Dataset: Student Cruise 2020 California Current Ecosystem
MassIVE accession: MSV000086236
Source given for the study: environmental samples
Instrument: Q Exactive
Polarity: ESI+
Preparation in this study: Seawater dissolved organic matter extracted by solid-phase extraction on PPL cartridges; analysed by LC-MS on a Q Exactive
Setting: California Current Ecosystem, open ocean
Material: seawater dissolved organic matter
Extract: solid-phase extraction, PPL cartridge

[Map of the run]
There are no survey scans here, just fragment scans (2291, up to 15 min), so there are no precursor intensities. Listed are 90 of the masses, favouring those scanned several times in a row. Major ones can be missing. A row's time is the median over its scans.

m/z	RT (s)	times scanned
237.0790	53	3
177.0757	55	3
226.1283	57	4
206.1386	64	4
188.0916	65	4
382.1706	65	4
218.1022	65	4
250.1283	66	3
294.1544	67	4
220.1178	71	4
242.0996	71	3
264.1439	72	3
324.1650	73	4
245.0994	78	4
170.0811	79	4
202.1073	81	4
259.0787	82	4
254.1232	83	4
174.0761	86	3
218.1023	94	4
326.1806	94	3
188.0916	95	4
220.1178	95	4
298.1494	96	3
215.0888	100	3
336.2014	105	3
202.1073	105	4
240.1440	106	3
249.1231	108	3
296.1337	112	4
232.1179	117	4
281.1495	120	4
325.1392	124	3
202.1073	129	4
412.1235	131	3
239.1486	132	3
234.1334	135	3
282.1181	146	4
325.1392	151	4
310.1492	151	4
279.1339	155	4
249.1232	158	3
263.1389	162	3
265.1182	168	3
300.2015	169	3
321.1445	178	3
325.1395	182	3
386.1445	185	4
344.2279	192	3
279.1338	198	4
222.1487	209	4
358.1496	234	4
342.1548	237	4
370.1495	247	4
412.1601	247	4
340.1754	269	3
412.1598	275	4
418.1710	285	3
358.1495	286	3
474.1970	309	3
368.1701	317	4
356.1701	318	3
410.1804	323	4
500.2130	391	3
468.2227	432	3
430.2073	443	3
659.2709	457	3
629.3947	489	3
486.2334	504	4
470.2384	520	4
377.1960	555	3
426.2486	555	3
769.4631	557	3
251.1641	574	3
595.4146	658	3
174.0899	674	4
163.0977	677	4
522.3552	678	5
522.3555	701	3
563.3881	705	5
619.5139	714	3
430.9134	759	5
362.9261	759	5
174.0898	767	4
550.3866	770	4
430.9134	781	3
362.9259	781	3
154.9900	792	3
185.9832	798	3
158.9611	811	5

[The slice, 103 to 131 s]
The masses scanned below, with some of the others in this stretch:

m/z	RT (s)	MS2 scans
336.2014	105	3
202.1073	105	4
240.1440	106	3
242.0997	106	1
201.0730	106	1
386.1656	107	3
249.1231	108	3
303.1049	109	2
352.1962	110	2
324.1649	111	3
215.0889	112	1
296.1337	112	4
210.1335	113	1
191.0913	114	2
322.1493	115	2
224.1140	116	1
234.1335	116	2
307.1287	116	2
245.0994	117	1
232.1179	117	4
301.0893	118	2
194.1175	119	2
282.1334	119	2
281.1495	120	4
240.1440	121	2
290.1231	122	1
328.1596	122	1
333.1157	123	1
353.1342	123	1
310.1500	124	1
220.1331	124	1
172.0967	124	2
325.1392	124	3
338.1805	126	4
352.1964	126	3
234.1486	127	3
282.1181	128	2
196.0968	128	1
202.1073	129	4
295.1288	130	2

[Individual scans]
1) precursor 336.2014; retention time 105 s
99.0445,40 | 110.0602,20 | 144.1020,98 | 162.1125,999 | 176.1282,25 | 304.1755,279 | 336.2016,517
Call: C15H30NO7+; most likely C15H29NO7 as [M+H]+. No structure assigned. (p = 0.73)

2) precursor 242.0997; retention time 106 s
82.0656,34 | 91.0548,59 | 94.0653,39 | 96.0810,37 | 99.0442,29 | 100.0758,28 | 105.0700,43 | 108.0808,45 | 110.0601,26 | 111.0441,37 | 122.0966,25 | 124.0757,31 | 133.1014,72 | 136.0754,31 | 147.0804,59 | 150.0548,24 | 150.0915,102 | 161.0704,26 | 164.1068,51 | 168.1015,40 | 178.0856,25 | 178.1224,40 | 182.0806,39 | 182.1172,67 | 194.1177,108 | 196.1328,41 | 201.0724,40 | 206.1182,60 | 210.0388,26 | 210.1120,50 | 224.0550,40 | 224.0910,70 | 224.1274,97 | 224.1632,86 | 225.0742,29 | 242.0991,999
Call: Neutral losses: NH3 to 225.0742, H2O to 224.0910. Small ions: 105.0700 C8H9+, 99.0442 C5H7O2+, 96.0810 C6H10N+, 91.0548 C7H7+, 82.0656 C5H8N+. Possible markers: 91.0548 (benzyl or tropylium).

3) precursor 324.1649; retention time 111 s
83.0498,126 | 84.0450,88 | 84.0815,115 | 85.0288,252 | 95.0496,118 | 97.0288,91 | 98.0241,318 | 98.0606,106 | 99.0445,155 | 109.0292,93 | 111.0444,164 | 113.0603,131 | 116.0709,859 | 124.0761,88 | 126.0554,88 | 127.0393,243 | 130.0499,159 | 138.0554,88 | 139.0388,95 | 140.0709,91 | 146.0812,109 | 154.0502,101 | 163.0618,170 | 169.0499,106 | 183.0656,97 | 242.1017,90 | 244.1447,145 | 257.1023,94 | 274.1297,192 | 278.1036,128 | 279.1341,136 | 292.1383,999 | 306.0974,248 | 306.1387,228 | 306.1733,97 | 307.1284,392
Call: Small ions: 127.0393 C6H7O3+, 116.0709 C5H10NO2+, 111.0444 C6H7O2+, 98.0241 C4H4NO2+, 85.0288 C4H5O2+.

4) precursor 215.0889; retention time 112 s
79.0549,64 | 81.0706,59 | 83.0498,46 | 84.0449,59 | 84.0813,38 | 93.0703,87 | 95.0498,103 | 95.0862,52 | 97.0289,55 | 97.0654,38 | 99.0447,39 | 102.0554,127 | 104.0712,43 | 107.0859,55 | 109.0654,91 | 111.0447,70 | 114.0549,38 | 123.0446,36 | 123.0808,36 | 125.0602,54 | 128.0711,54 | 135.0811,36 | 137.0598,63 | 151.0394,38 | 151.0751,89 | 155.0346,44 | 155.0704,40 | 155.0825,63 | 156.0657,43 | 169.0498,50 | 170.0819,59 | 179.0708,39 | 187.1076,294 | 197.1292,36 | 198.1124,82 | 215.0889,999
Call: Small ions: 170.0819 C8H12NO3+, 169.0498 C8H9O4+, 156.0657 C7H10NO3+, 155.0346 C7H7O4+, 79.0549 C6H7+.

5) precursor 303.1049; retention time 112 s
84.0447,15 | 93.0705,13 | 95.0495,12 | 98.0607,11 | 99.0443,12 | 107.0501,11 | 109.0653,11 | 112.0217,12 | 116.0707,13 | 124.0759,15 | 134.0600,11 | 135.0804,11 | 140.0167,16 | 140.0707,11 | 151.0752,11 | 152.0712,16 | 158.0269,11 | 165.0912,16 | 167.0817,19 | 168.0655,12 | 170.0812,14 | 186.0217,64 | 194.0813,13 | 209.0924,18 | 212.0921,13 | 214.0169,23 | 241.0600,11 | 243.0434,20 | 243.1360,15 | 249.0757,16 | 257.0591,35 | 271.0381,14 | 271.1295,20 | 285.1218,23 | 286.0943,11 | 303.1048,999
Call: Tentative composition C11H20NaO8+. Another ion of the same compound would help confirm this.

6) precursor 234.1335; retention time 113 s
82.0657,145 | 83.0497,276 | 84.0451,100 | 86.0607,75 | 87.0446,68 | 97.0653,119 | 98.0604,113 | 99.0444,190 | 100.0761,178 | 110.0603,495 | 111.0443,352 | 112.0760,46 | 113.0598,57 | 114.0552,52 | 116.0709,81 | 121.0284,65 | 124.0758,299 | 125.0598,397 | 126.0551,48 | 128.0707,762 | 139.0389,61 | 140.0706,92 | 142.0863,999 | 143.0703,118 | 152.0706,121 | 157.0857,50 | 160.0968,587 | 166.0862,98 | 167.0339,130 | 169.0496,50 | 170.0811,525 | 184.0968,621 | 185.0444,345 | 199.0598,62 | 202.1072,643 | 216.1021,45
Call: [M+H]+ of C10H19NO5; a weak lead is N-(4-hydroxy-2,5-dimethoxy-6-methyloxan-3-yl)acetamide, COC1OC(C)C(OC)C(O)C1NC(C)=O or something close to it. (p = 0.50)

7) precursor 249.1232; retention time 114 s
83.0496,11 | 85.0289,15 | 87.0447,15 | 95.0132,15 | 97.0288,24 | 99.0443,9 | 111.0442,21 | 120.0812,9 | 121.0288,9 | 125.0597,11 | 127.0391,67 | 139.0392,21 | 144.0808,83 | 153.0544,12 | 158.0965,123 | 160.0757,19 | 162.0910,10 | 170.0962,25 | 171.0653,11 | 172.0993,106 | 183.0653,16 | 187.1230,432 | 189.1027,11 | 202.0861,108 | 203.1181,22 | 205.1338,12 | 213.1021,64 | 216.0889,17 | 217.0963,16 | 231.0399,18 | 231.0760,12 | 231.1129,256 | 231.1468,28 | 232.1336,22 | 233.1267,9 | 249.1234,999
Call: C13H17N2O3+; most likely C13H16N2O3 as [M+H]+. No structure assigned. (p = 0.89)

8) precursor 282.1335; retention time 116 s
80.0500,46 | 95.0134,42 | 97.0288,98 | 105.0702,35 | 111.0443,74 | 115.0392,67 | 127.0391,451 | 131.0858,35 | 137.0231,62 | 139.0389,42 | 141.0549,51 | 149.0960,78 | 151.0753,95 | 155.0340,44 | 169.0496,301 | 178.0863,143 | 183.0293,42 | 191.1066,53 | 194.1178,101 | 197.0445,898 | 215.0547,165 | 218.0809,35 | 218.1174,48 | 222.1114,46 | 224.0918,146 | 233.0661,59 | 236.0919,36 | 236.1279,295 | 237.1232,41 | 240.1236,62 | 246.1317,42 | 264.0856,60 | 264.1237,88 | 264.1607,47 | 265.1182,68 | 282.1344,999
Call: [M+H]+ of C14H19NO5; probably CC(=O)CC(C)NC(Cc1ccc(O)c(O)c1)C(=O)O or a near isomer. (p = 0.70)

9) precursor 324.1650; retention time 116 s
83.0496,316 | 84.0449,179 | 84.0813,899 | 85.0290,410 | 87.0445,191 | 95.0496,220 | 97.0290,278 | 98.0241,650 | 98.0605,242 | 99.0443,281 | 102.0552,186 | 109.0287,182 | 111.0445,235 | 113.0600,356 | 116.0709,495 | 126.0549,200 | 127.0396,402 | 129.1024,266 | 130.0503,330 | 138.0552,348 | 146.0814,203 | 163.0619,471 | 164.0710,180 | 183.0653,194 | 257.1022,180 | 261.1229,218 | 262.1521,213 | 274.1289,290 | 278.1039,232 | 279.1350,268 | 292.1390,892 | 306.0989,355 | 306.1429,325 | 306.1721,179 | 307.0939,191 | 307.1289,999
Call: Tentative composition C13H26NO8+. The call may need more than this one scan. (p = 0.68)

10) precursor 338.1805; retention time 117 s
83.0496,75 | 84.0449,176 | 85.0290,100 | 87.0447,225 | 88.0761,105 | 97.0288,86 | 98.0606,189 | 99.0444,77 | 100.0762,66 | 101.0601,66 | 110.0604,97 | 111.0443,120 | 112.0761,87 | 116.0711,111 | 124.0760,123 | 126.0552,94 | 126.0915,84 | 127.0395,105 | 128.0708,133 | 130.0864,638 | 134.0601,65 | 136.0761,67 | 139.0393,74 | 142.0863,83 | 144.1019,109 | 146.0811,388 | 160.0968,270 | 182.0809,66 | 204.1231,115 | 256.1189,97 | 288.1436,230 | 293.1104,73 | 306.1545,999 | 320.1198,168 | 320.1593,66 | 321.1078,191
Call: C14H28NO8+; most likely C14H27NO8 as [M+H]+. No structure assigned. (p = 0.92)

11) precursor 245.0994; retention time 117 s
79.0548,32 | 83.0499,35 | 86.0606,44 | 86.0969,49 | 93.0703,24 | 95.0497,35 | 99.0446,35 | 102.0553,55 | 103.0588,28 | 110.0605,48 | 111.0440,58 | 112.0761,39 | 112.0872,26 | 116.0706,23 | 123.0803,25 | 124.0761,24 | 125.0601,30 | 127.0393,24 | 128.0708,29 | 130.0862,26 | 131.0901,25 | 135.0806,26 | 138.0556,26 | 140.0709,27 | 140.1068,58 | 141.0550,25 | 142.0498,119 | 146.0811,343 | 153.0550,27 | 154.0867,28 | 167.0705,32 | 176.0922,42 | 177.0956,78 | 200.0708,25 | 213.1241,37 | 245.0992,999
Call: Small ions: 112.0761 C6H10NO+, 102.0553 C4H8NO2+, 95.0497 C6H7O+, 83.0499 C5H7O+, 79.0548 C6H7+.

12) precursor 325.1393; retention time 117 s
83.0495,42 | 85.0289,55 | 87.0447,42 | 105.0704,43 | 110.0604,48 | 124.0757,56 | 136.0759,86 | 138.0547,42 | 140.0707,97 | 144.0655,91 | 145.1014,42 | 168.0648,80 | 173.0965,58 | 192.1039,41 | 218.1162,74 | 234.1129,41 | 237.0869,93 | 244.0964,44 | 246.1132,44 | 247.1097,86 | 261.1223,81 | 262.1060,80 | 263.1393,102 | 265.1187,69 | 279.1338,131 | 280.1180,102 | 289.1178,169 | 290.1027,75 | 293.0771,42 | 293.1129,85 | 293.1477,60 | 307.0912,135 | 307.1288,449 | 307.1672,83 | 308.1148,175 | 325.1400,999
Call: C15H21N2O6+; most likely C15H20N2O6 as [M+H]+. No structure assigned. (p = 0.87)

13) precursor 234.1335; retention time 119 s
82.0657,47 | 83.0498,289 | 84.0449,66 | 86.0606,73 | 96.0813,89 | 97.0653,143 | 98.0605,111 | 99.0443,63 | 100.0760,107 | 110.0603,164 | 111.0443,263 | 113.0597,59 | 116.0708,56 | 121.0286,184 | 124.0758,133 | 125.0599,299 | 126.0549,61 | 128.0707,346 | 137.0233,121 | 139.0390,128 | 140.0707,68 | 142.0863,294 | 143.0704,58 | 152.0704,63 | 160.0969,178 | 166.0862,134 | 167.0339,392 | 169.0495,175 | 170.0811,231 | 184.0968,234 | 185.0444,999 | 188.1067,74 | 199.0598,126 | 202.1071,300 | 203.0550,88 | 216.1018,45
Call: C10H20NO5+; most likely C10H19NO5 as [M+H]+. No structure assigned. (p = 0.94)

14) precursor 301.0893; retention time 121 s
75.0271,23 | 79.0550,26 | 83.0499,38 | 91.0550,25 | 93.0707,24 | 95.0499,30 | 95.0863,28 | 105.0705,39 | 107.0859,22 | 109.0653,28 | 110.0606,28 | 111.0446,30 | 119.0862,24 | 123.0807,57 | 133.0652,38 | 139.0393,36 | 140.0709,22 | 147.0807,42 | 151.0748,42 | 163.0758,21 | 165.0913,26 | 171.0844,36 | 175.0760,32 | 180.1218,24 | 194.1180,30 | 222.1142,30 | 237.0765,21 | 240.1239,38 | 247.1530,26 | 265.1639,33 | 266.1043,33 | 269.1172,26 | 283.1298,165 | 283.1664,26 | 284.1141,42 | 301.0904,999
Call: Small ions: 139.0393 C7H7O3+, 123.0807 C8H11O+, 105.0705 C8H9+, 95.0499 C6H7O+, 83.0499 C5H7O+.

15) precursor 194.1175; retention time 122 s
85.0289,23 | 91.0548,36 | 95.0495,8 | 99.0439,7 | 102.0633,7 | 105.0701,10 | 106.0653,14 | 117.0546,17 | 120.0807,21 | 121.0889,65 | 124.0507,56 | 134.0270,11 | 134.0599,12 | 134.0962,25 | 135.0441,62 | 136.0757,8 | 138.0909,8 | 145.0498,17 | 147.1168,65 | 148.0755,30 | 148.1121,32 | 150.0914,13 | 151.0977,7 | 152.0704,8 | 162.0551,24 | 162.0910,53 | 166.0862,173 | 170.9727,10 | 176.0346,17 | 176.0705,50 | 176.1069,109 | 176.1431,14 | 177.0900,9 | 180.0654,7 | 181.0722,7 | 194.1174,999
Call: C11H16NO2+; most likely C11H15NO2 as [M+H]+. No structure assigned. (p = 0.86)

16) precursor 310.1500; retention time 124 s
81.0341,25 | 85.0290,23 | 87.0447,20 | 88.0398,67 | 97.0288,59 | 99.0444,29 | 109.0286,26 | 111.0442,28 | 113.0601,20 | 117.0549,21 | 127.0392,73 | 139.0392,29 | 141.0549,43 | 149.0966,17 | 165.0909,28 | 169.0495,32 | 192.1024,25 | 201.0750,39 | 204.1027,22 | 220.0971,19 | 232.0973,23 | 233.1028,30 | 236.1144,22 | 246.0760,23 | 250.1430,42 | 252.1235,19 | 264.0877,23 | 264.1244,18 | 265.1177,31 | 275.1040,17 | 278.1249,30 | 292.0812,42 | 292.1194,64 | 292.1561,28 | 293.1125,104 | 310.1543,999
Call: Neutral losses: CH4O to 278.1249. Small ions: 109.0286 C6H5O2+, 99.0444 C5H7O2+, 97.0288 C5H5O2+, 88.0398 C3H6NO2+, 81.0341 C5H5O+.

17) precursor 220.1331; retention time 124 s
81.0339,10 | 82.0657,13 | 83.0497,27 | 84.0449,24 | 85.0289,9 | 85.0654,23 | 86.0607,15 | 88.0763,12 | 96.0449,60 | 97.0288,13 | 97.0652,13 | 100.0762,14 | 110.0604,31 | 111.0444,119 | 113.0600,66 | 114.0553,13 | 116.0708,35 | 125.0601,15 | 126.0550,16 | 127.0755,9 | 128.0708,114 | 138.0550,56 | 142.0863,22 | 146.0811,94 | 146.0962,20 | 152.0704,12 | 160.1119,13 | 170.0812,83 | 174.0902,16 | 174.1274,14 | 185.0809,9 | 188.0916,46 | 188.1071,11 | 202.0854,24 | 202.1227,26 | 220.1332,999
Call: C13H18NO2+; most likely C13H17NO2 as [M+H]+. No structure assigned. (p = 0.79)

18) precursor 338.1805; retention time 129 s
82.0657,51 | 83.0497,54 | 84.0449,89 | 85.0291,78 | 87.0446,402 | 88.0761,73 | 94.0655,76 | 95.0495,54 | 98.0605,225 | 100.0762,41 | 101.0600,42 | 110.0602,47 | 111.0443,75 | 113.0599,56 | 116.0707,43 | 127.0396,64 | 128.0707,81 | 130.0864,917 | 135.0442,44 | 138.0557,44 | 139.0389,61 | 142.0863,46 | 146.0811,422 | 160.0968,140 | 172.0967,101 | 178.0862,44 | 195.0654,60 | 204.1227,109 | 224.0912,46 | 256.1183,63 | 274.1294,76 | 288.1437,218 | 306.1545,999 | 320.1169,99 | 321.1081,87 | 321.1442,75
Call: C14H28NO8+; most likely C14H27NO8 as [M+H]+. No structure assigned. (p = 1.00)

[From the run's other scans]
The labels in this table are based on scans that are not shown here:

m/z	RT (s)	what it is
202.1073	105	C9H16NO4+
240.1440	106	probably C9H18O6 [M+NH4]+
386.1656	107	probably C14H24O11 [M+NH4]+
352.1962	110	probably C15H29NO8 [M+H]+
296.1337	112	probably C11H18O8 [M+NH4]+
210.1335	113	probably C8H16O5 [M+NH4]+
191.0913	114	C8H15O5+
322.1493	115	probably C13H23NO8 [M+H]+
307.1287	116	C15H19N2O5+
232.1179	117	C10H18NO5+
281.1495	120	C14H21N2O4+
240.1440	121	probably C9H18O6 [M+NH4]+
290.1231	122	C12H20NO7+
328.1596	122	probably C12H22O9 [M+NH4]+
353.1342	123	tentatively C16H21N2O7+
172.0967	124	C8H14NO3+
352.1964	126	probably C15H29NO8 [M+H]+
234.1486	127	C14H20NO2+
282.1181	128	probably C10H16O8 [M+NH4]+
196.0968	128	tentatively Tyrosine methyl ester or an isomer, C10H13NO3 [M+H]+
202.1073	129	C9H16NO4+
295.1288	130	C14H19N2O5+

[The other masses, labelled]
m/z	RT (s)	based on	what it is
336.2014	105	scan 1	probably C15H29NO7 [M+H]+
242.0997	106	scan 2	unknown
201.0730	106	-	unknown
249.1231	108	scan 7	probably C13H16N2O3 [M+H]+
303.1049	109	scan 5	tentatively C11H20NaO8+
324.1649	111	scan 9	tentatively C13H26NO8+
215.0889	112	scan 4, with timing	probably [M+Na]+ of the molecule that gives 210.1335 (C8H16O5)
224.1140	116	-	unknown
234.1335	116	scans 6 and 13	tentatively N-(4-hydroxy-2,5-dimethoxy-6-methyloxan-3-yl)acetamide or an isomer, C10H19NO5 [M+H]+
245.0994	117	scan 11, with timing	probably [M+Na]+ of the molecule that gives 240.1440 (C9H18O6)
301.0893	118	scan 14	unknown
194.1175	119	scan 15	probably C11H15NO2 [M+H]+
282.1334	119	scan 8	likely CC(=O)CC(C)NC(Cc1ccc(O)c(O)c1)C(=O)O or an isomer, C14H19NO5 [M+H]+
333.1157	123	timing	probably [M+Na]+ of the molecule that gives 328.1596 (C12H22O9)
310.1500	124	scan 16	unknown
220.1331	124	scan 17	probably C13H17NO2 [M+H]+
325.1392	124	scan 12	probably C15H20N2O6 [M+H]+
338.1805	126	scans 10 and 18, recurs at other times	probably C14H27NO8 [M+H]+ (perhaps background, or a peak's tail)

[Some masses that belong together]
- At 113 s, 2 masses probably come from one molecule, C8H16O5: 210.1335 [M+NH4]+ and 215.0889 [M+Na]+.
- At 121 s, 2 masses probably come from one molecule, C9H18O6: 240.1440 [M+NH4]+ and 245.0994 [M+Na]+.
- At 122 s, 2 masses probably come from one molecule, C12H22O9: 328.1596 [M+NH4]+ and 333.1157 [M+Na]+.